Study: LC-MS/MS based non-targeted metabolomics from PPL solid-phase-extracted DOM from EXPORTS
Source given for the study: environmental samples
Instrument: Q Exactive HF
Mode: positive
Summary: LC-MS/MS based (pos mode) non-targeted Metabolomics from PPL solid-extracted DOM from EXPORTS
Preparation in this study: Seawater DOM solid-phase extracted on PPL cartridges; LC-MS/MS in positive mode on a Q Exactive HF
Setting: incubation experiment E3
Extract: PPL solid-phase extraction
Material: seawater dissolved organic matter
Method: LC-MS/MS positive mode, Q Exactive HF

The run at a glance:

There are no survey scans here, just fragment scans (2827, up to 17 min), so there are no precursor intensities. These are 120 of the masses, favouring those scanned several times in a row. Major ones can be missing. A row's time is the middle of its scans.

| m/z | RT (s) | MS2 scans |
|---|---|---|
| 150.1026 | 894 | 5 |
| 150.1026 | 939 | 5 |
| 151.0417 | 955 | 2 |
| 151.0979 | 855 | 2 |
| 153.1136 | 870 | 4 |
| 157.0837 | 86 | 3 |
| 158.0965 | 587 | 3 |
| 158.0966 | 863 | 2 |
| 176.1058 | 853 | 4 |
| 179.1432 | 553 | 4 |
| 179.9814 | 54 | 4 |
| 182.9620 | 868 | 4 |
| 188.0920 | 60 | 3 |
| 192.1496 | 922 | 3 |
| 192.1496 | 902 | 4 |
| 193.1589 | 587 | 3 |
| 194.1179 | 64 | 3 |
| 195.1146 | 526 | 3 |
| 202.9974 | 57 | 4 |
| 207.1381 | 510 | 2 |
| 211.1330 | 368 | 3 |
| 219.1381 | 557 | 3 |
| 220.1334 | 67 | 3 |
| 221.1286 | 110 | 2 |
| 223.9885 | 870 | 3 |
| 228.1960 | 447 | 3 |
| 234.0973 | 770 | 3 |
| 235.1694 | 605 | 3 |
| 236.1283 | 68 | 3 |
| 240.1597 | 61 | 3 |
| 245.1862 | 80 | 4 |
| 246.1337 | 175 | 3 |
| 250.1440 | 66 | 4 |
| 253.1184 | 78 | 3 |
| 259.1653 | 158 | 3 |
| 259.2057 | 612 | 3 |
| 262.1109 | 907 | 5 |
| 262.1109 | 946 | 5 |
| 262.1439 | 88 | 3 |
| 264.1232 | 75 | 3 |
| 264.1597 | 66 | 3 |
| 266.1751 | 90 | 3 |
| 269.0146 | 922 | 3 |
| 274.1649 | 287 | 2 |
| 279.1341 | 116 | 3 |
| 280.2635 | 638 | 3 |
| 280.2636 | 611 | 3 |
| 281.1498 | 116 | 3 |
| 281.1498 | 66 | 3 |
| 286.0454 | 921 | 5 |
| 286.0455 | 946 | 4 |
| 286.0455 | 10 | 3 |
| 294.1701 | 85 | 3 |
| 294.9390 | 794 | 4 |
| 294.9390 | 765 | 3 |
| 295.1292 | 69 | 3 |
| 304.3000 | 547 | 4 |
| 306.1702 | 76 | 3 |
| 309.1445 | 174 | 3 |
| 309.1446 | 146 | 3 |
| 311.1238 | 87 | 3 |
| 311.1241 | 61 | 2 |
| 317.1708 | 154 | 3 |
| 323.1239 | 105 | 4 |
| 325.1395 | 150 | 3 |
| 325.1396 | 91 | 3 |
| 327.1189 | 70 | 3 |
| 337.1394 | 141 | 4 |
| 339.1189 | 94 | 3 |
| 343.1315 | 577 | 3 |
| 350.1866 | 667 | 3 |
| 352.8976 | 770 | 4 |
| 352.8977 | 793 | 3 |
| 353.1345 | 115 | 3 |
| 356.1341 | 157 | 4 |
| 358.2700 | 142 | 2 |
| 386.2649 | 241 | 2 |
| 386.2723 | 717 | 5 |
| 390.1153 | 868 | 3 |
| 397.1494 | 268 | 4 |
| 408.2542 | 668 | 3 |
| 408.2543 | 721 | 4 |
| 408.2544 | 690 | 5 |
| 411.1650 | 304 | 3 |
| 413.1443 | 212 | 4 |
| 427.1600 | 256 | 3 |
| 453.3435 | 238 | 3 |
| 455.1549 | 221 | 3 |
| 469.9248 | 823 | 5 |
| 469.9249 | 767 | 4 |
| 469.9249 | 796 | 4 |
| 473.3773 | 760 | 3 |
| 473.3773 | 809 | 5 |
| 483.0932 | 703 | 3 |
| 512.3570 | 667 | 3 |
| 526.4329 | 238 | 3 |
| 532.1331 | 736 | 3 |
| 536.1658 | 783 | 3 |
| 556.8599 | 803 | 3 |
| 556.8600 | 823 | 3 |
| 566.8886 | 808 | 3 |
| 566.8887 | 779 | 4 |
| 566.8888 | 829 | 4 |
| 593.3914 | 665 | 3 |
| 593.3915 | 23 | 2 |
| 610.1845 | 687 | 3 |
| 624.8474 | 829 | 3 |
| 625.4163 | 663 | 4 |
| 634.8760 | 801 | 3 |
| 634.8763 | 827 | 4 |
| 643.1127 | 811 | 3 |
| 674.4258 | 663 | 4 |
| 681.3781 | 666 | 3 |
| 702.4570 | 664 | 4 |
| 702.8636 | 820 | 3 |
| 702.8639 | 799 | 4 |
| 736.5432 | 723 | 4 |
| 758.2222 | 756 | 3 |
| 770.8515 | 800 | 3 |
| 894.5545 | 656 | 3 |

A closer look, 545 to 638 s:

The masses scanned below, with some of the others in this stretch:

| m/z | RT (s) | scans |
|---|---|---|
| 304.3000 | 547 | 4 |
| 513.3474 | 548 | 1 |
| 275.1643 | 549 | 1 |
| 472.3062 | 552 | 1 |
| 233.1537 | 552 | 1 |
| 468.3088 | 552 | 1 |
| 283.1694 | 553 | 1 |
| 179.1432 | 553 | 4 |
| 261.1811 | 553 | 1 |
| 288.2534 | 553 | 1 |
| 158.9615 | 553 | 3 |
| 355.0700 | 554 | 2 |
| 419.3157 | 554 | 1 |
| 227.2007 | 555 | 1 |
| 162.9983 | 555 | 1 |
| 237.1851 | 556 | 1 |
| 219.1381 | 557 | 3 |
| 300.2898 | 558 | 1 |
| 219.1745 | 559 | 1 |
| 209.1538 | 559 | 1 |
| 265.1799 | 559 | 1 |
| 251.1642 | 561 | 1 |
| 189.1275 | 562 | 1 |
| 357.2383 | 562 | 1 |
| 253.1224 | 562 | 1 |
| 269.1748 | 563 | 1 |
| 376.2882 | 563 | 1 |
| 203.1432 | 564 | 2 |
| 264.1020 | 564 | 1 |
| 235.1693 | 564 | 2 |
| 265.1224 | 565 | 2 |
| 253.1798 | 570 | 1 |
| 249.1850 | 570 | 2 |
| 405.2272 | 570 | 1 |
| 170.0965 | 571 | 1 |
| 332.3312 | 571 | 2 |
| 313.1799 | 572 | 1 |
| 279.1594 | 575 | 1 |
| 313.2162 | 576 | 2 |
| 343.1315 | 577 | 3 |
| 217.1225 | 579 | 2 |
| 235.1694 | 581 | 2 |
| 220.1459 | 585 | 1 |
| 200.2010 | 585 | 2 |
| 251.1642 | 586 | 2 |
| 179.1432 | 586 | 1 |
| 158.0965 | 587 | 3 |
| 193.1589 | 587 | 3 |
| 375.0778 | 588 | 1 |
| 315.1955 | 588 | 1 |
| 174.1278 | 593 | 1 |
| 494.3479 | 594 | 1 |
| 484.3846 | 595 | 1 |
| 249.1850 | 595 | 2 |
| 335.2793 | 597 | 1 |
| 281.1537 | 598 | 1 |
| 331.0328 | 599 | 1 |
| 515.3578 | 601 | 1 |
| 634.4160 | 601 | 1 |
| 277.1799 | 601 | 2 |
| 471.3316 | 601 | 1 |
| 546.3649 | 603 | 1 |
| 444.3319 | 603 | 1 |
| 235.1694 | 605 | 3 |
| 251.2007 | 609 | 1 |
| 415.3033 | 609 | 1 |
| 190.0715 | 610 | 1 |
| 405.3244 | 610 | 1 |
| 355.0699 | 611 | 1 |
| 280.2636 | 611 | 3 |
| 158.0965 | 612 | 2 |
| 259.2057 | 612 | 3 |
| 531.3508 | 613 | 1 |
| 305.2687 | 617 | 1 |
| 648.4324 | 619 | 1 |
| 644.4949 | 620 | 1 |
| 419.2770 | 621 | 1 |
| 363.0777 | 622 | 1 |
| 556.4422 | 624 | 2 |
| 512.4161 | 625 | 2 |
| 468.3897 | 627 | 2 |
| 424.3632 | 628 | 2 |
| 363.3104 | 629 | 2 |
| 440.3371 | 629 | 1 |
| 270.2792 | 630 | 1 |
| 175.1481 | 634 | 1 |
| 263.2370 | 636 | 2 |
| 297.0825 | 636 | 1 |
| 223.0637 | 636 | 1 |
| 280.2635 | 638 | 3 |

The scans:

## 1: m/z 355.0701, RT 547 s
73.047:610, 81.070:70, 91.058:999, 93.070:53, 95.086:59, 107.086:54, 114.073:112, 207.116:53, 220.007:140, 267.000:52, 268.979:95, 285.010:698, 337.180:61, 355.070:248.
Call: Likely siloxane background ion.

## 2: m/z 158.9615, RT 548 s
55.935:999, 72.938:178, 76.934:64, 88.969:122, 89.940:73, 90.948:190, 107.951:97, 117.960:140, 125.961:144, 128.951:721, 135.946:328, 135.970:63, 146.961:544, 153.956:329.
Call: Likely salt cluster ion.

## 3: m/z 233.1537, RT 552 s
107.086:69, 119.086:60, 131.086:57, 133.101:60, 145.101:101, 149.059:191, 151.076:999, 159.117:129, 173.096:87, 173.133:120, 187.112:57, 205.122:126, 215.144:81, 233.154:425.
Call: Composition C15H21O2+; not identified further.
Assigned peaks: 107.086 C8H11+; 119.086 C9H11+; 131.086 C10H11+; 133.101 C10H13+; 145.101 C11H13+; 149.059 C9H9O2+; 151.076 C9H11O2+; 159.117 C12H15+; 173.096 C12H13O+; 173.133 C13H17+; 187.112 C13H15O+; 215.144 C15H19O+; 233.154 C15H21O2+ precursor

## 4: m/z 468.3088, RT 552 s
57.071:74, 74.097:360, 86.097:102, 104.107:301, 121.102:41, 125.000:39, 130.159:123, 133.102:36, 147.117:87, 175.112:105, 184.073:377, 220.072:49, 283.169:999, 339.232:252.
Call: lysophosphatidylcholine; LPC 14:0; C22H46NO7P; [M+H]+. Branching and the place of the chain on the backbone are not determined.
Assigned peaks: 57.071 C4H9+; 74.097 C4H12N+; 86.097 C5H12N+; 104.107 C5H14NO+; 121.102 C9H13+; 130.159 C8H20N+; 147.117 C11H15+; 175.112 C12H15O+; 184.073 C5H15NO4P+

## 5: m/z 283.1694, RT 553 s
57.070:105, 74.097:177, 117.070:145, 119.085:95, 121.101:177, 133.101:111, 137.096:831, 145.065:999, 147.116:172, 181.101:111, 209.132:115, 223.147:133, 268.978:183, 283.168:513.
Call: Ion C19H23O2+, likely [M+H]+ of C19H22O2; structure open.
Assigned peaks: 57.070 C4H9+; 117.070 C9H9+; 119.085 C9H11+; 121.101 C9H13+; 133.101 C10H13+; 137.096 C9H13O+; 145.065 C10H9O+; 181.101 C14H13+; 283.168 C19H23O2+ precursor

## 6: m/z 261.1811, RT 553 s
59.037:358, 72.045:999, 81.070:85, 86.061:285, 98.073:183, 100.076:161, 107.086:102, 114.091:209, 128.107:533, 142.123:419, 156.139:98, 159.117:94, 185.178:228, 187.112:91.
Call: Ion C12H25N2O4+, likely [M+H]+ of C12H24N2O4; structure open.
Assigned peaks: 72.045 C3H6NO+; 81.070 C6H9+; 86.061 C4H8NO+; 100.076 C5H10NO+; 107.086 C8H11+; 114.091 C6H12NO+; 128.107 C7H14NO+; 142.123 C8H16NO+; 156.139 C9H18NO+

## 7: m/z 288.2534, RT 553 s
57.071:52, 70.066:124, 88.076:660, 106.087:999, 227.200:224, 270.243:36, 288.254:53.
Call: C16H33NO3, seen as [M+H]+. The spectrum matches Lauryl diethanolamide, CCCCCCCCCCCC(=O)N(CCO)CCO (MSI level 2). Chain isomers are possible.
Assigned peaks: 57.071 C4H9+; 70.066 C4H8N+; 88.076 C4H10NO+; 106.087 C4H12NO2+; 227.200 C14H27O2+; 270.243 C16H32NO2+; 288.254 C16H34NO3+ precursor

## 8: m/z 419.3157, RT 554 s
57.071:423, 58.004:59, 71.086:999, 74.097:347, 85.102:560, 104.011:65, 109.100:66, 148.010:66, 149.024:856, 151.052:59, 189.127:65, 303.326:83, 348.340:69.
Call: Ion C26H43O4+, likely [M+H]+ of C26H42O4; structure open.
Assigned peaks: 57.071 C4H9+; 71.086 C5H11+; 85.102 C6H13+; 149.024 C8H5O3+

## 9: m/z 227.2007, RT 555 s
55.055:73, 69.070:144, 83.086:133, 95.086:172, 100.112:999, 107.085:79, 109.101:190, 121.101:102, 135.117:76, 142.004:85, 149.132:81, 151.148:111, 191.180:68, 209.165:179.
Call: Ion C14H27O2+, likely [M+H]+ of C14H26O2; structure open.

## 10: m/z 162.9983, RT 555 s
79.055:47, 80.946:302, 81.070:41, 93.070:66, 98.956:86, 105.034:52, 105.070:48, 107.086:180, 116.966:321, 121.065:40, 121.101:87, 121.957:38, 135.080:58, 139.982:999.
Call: Likely inorganic or metal-containing ion. This scan alone may not settle the call.

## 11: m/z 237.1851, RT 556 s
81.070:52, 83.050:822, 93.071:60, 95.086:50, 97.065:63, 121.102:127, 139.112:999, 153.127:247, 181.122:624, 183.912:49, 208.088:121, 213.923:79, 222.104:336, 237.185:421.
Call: Composition C15H25O2+; not identified further.
Assigned peaks: 81.070 C6H9+; 83.050 C5H7O+; 93.071 C7H9+; 95.086 C7H11+; 97.065 C6H9O+; 121.102 C9H13+; 139.112 C9H15O+; 153.127 C10H17O+; 181.122 C11H17O2+; 237.185 C15H25O2+ precursor

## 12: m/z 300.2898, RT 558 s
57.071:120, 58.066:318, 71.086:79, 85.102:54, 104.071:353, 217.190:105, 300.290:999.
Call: Composition C18H38NO2+; not identified further.
Assigned peaks: 57.071 C4H9+; 58.066 C3H8N+; 71.086 C5H11+; 85.102 C6H13+; 104.071 C4H10NO2+; 300.290 C18H38NO2+ precursor
Chance of each structure: laurcetium, CCCCCCCCCCCC[N+](C)(C)CC(=O)OCC as [M]+ 0.06; carboxymethyl-dimethyl-tetradecylazanium, CCCCCCCCCCCCCC[N+](C)(C)CC(=O)O as [M+H]+ 0.04; something else 0.90

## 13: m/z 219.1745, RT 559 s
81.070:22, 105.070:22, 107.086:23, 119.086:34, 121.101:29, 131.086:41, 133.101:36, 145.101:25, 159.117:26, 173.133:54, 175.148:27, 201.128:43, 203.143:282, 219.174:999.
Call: Composition C15H23O+; not identified further.
Assigned peaks: 81.070 C6H9+; 105.070 C8H9+; 107.086 C8H11+; 119.086 C9H11+; 121.101 C9H13+; 131.086 C10H11+; 133.101 C10H13+; 145.101 C11H13+; 159.117 C12H15+; 173.133 C13H17+; 175.148 C13H19+; 203.143 C14H19O+; 219.174 C15H23O+ precursor

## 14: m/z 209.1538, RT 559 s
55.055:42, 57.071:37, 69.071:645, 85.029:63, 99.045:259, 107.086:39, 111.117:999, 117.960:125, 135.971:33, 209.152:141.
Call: Composition C13H21O2+; not identified further.
Assigned peaks: 55.055 C4H7+; 69.071 C5H9+; 85.029 C4H5O2+; 99.045 C5H7O2+; 111.117 C8H15+; 209.152 C13H21O2+ precursor

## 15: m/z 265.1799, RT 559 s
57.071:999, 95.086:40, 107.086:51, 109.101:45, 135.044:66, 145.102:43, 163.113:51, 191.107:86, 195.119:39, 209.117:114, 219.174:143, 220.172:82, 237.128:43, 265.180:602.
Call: Ion C16H25O3+, likely [M+H]+ of C16H24O3; structure open.
Assigned peaks: 57.071 C4H9+; 95.086 C7H11+; 107.086 C8H11+; 109.101 C8H13+; 135.044 C8H7O2+; 145.102 C11H13+; 163.113 C11H15O+; 191.107 C12H15O2+; 219.174 C15H23O+; 265.180 C16H25O3+ precursor
Chance of each structure for C16H24O3 [M+H]+: 2-(3,5-ditert-butyl-4-hydroxyphenyl)acetic acid, CC(C)(C)c1cc(CC(=O)O)cc(C(C)(C)C)c1O 0.16; 1-(3,5-ditert-butyl-4-hydroxyphenyl)-2-hydroxyethanone, CC(C)(C)c1cc(C(=O)CO)cc(C(C)(C)C)c1O (in silico) 0.03; something else 0.81

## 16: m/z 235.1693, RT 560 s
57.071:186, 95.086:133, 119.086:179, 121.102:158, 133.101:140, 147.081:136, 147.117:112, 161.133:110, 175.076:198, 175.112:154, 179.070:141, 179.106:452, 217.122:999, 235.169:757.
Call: Ion C15H23O2+, likely [M+H]+ of C15H22O2; structure open.
Assigned peaks: 57.071 C4H9+; 95.086 C7H11+; 119.086 C9H11+; 121.102 C9H13+; 133.101 C10H13+; 147.081 C10H11O+; 147.117 C11H15+; 161.133 C12H17+; 175.112 C12H15O+; 179.106 C11H15O2+; 235.169 C15H23O2+ precursor

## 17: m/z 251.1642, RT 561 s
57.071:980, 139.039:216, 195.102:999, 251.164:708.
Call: Likely 3,5-Di-Tert-Butyl-4-Hydroxybenzoic Acid, CC(C)(C)c1cc(C(=O)O)cc(C(C)(C)C)c1O (C15H22O3, [M+H]+). Likely class: Benzene and substituted derivatives.
Assigned peaks: 57.071 C4H9+ from *C(C)(C)C; 139.039 C7H7O3+; 195.102 C11H15O3+ from *c1cc(C(=O)O)cc(C(C)(C)C)c1O; 251.164 C15H23O3+ precursor
Chance of each structure for C15H22O3 [M+H]+: 3,5-Di-Tert-Butyl-4-Hydroxybenzoic Acid, CC(C)(C)c1cc(C(=O)O)cc(C(C)(C)C)c1O 0.70; something else 0.30

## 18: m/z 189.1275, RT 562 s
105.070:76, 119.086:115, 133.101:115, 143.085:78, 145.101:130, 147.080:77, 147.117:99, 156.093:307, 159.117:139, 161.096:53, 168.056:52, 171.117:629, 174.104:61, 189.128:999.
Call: Composition C13H17O+; not identified further.
Assigned peaks: 105.070 C8H9+; 119.086 C9H11+; 133.101 C10H13+; 143.085 C11H11+; 145.101 C11H13+; 147.080 C10H11O+; 147.117 C11H15+; 156.093 C12H12+•; 159.117 C12H15+; 161.096 C11H13O+; 171.117 C13H15+; 189.128 C13H17O+ precursor

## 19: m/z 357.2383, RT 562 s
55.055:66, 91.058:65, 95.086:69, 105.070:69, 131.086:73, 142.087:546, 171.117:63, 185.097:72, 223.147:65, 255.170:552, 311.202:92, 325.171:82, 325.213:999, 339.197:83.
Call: Ion C18H33N2O5+, likely [M+H]+ of C18H32N2O5; structure open.
Assigned peaks: 55.055 C4H7+; 95.086 C7H11+; 105.070 C8H9+; 131.086 C10H11+; 142.087 C7H12NO2+; 171.117 C13H15+; 185.097 C13H13O+; 325.213 C17H29N2O4+

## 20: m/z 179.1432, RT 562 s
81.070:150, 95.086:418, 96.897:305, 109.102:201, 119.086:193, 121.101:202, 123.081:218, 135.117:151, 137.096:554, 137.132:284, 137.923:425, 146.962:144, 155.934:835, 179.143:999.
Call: Ion C12H19O+, likely [M+H]+ of C12H18O; structure open.
Assigned peaks: 81.070 C6H9+; 95.086 C7H11+; 109.102 C8H13+; 119.086 C9H11+; 121.101 C9H13+; 123.081 C8H11O+; 135.117 C10H15+; 137.096 C9H13O+; 137.132 C10H17+; 179.143 C12H19O+ precursor

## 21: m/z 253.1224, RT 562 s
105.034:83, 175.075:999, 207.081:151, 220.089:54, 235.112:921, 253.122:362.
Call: Ion C17H17O2+, likely [M+H]+ of C17H16O2; structure open.
Assigned peaks: 105.034 C7H5O+; 175.075 C11H11O2+; 207.081 C15H11O+; 235.112 C17H15O+; 253.122 C17H17O2+ precursor

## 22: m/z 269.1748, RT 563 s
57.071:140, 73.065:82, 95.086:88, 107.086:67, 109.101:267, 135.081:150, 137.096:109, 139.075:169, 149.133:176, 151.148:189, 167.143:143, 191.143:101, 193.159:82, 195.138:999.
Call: Ion C15H25O4+, likely [M+H]+ of C15H24O4; structure open.
Assigned peaks: 57.071 C4H9+; 73.065 C4H9O+; 95.086 C7H11+; 107.086 C8H11+; 109.101 C8H13+; 135.081 C9H11O+; 137.096 C9H13O+; 139.075 C8H11O2+; 149.133 C11H17+; 151.148 C11H19+; 167.143 C11H19O+; 191.143 C13H19O+; 193.159 C13H21O+; 195.138 C12H19O2+

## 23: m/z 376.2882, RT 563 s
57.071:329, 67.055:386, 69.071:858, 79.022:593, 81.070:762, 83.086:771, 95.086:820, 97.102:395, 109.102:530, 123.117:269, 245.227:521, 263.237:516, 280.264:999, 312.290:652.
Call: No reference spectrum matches. Formula candidates: C20H42NO3S+ 0.63. If right, neutral C20H41NO3S, [M+H]+. Under C20H42NO3S+: peaks explained: 312.290 C19H38NO2+, 280.264 C18H34NO+, 263.237 C18H31O+, 245.227 C18H29+, 123.117 C9H15+, 109.102 C8H13+, 97.102 C7H13+, 95.086 C7H11+, 83.086 C6H11+, 81.070 C6H9+, 79.022 C2H7OS+, 69.071 C5H9+, 67.055 C5H7+, 57.071 C4H9+.

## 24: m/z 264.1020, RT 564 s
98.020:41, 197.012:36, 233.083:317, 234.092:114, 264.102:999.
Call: Ion formula probably C17H14NO2+.
Assigned peaks: 233.083 C16H11NO+•; 234.092 C16H12NO+; 264.102 C17H14NO2+ precursor
Chance of each structure: 6H-chromeno[4,3-b]quinolin-9-ylmethanol, OCc1ccc2nc3c(cc2c1)COc1ccccc1-3 as [M+H]+ 0.18; spiro[5,6-dihydro-2H-furo[3,2-f][1]benzofuran-3,3'-indole], C1=Nc2ccccc2C12COc1cc3c(cc12)CCO3 as [M+H]+ 0.05; Noroliveroline, OC1c2ccccc2-c2c3c(cc4c2C1NCC4)OCO3 as [M+H-H2O]+ 0.05; something else 0.72

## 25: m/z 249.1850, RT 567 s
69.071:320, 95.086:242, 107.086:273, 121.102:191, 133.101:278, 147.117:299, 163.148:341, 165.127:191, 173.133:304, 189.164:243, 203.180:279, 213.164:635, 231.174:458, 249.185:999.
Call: Composition C16H25O2+; not identified further.
Assigned peaks: 69.071 C5H9+; 95.086 C7H11+; 107.086 C8H11+; 121.102 C9H13+; 133.101 C10H13+; 147.117 C11H15+; 163.148 C12H19+; 165.127 C11H17O+; 173.133 C13H17+; 189.164 C14H21+; 203.180 C15H23+; 213.164 C16H21+; 231.174 C16H23O+; 249.185 C16H25O2+ precursor

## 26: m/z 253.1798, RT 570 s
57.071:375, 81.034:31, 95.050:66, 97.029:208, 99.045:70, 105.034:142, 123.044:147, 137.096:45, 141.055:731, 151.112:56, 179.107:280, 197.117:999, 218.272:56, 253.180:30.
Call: Ion C15H25O3+, likely [M+H]+ of C15H24O3; structure open.
Assigned peaks: 57.071 C4H9+; 95.050 C6H7O+; 97.029 C5H5O2+; 99.045 C5H7O2+; 105.034 C7H5O+; 123.044 C7H7O2+; 137.096 C9H13O+; 141.055 C7H9O3+; 151.112 C10H15O+; 179.107 C11H15O2+; 197.117 C11H17O3+; 253.180 C15H25O3+ precursor
Chance of each structure for C15H24O3 [M+H]+: 5,7-ditert-butyl-8-oxabicyclo[3.2.1]octane-3,6-dione, CC(C)(C)C1C(=O)C2(C(C)(C)C)CC(=O)CC1O2 0.09; CC(C)(C)CC(=O)C=CC=CC(=O)OC(C)(C)C (in silico) 0.04; something else 0.87

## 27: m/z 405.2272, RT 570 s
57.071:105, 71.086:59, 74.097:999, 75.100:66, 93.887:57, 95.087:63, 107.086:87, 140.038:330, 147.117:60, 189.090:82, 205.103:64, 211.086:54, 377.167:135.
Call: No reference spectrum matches. No confident formula. By mass alone: 147.117 C11H15+, 107.086 C8H11+, 74.097 C4H12N+, 71.086 C5H11+.

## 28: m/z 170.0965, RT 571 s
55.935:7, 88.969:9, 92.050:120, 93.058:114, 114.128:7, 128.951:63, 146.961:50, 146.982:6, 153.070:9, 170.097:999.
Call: Composition C12H12N+; not identified further. Likely class: Benzene and substituted derivatives.
Assigned peaks: 92.050 C6H6N+; 93.058 C6H7N+•; 153.070 C12H9+; 170.097 C12H12N+ precursor

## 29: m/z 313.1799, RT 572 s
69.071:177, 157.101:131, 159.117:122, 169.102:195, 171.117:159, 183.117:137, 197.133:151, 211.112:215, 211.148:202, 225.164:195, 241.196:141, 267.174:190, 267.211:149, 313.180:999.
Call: Composition C20H25O3+; not identified further.
Assigned peaks: 69.071 C5H9+; 157.101 C12H13+; 159.117 C12H15+; 169.102 C13H13+; 171.117 C13H15+; 183.117 C14H15+; 197.133 C15H17+; 211.112 C15H15O+; 211.148 C16H19+; 225.164 C17H21+; 241.196 C18H25+; 267.174 C19H23O+; 313.180 C20H25O3+ precursor

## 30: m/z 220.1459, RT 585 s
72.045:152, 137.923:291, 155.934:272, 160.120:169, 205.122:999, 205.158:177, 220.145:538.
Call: Ion C12H18N3O+, likely [M+H]+ of C12H17N3O; structure open.
Assigned peaks: 72.045 C3H6NO+; 205.122 C11H15N3O+•; 220.145 C12H18N3O+ precursor

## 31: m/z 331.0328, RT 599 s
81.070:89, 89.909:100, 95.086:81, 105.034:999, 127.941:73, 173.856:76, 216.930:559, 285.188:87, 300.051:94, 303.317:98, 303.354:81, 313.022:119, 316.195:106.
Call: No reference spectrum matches. No confident formula. Precursor loses H2O to 313.022. By mass alone: 95.086 C7H11+, 81.070 C6H9+.

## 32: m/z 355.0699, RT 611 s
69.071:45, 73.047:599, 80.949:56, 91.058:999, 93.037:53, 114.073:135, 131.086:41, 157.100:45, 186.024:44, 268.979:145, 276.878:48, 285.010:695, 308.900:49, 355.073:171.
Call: Likely siloxane background ion.

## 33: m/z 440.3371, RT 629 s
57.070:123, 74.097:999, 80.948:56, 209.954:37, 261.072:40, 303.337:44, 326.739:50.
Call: Ion formula probably C25H46NO5+.
Assigned peaks: 57.070 C4H9+; 74.097 C4H12N+
Chance of each structure: octadecyl 3,4,5-trihydroxybenzoate, CCCCCCCCCCCCCCCCCCOC(=O)c1cc(O)c(O)c(O)c1 as [M+NH4]+ 0.07; Panclicin C, CCCCCCCC(CC1OC(=O)C1CCCCCCCC(C)C)OC(=O)CNC=O as [M+H]+ 0.05; something else 0.88

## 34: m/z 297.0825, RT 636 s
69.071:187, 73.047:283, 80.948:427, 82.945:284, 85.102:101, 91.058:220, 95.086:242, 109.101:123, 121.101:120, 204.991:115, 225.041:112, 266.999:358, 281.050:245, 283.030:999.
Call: Likely iron adduct ion: FeC10H25O4S+.

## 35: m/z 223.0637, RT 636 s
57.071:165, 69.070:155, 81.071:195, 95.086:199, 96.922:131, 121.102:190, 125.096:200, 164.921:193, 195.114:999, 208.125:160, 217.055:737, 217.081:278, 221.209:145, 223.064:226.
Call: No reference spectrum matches. No confident formula. By mass alone: 95.086 C7H11+, 81.071 C6H9+, 69.070 C5H9+, 57.071 C4H9+.

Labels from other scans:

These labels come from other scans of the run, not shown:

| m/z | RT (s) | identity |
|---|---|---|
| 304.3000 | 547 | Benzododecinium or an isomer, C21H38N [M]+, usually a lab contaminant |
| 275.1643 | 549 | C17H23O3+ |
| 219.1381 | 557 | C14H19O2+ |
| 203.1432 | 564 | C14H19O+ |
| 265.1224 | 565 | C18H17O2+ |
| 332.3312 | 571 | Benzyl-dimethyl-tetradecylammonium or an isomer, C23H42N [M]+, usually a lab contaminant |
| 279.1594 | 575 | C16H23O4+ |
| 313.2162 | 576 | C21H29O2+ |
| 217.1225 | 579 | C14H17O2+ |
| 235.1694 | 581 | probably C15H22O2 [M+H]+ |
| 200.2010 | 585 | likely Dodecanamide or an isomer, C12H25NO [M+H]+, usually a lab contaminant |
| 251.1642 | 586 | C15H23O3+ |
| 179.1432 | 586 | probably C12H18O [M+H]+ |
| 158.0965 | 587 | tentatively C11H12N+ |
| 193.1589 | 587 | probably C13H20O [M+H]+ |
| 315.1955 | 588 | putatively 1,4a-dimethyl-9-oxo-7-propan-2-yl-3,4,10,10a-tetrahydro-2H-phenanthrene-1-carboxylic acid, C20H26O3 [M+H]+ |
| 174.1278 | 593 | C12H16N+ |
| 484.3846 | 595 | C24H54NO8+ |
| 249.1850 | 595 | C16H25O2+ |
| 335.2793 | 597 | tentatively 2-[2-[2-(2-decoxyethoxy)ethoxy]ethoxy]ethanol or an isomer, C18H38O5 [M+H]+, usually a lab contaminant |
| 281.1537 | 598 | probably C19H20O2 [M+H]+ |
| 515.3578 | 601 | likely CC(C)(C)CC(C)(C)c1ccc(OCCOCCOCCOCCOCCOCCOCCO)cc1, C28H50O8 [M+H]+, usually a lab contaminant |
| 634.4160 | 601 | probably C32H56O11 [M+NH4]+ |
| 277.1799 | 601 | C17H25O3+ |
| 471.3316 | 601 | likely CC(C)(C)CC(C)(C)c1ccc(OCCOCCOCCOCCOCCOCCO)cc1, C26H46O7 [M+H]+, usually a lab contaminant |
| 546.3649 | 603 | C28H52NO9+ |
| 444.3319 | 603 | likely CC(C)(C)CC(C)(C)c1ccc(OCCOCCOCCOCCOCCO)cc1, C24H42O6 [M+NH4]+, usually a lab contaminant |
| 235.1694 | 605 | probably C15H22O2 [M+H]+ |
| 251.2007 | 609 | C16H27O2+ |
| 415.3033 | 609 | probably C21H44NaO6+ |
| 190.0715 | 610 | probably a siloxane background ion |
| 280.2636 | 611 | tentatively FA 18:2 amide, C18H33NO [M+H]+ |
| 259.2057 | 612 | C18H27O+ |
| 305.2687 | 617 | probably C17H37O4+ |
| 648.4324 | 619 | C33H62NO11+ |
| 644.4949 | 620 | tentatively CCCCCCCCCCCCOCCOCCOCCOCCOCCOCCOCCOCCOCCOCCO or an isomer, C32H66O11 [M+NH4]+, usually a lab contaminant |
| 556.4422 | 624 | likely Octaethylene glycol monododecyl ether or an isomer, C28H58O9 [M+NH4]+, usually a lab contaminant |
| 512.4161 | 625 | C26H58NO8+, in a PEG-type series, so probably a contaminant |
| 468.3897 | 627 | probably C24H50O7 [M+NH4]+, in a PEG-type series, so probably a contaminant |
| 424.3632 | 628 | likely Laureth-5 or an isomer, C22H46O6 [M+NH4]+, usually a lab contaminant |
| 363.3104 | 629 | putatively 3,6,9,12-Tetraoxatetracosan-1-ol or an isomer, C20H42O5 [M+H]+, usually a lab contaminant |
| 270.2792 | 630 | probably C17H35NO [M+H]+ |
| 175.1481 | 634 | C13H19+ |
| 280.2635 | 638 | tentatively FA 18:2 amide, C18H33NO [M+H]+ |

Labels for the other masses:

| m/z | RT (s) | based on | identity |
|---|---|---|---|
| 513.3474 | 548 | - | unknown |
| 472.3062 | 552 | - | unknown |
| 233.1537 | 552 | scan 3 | C15H21O2+ |
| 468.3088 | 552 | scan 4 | LPC 14:0, C22H46NO7P [M+H]+ |
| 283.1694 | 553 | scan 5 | probably C19H22O2 [M+H]+ |
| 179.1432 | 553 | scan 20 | probably C12H18O [M+H]+ |
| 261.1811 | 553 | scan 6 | probably C12H24N2O4 [M+H]+ |
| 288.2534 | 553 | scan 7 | putatively Lauryl diethanolamide or an isomer, C16H33NO3 [M+H]+, usually a lab contaminant |
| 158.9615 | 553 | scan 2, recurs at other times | probably a salt cluster ion (perhaps background, or a peak's tail) |
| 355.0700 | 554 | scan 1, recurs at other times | probably a siloxane background ion (perhaps background, or a peak's tail) |
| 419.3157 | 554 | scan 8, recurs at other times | probably C26H42O4 [M+H]+ (perhaps background, or a peak's tail) |
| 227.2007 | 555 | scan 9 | probably C14H26O2 [M+H]+ |
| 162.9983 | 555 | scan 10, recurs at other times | probably an inorganic or metal-containing ion (perhaps background, or a peak's tail) |
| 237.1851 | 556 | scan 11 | C15H25O2+ |
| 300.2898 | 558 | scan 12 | C18H38NO2+ |
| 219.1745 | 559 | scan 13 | C15H23O+ |
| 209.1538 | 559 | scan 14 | C13H21O2+ |
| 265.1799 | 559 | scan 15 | probably C16H24O3 [M+H]+ |
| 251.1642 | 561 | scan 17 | likely 3,5-Di-Tert-Butyl-4-Hydroxybenzoic Acid, C15H22O3 [M+H]+, usually a lab contaminant |
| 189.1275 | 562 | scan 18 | C13H17O+ |
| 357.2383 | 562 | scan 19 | probably C18H32N2O5 [M+H]+ |
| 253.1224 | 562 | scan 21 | probably C17H16O2 [M+H]+ |
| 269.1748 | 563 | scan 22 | probably C15H24O4 [M+H]+ |
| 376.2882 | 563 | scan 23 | unknown |
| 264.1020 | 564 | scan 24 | tentatively C17H14NO2+ |
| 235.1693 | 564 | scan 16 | probably C15H22O2 [M+H]+ |
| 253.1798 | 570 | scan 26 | probably C15H24O3 [M+H]+ |
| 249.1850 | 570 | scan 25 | C16H25O2+ |
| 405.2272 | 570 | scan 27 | unknown |
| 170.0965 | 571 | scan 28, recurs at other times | C12H12N+ (perhaps background, or a peak's tail) |
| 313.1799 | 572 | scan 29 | C20H25O3+ |
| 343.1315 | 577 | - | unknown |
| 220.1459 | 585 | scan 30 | probably C12H17N3O [M+H]+ |
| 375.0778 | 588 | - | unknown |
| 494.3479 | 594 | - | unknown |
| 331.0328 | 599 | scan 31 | unknown |
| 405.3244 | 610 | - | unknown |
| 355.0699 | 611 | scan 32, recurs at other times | probably a siloxane background ion (perhaps background, or a peak's tail) |
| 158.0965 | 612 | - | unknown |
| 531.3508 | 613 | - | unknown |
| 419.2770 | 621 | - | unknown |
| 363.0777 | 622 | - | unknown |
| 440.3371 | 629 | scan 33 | tentatively C25H46NO5+ |
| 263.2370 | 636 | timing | probably [M+H-NH3]+ of the molecule that gives 280.2635 (tentatively FA 18:2 amide) |
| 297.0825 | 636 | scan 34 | probably an iron adduct ion |
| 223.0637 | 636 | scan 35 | unknown |

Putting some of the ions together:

- At 638 s, 2 masses probably come from one molecule, tentatively FA 18:2 amide (C18H33NO): 280.2635 [M+H]+ and 263.2370 [M+H-NH3]+.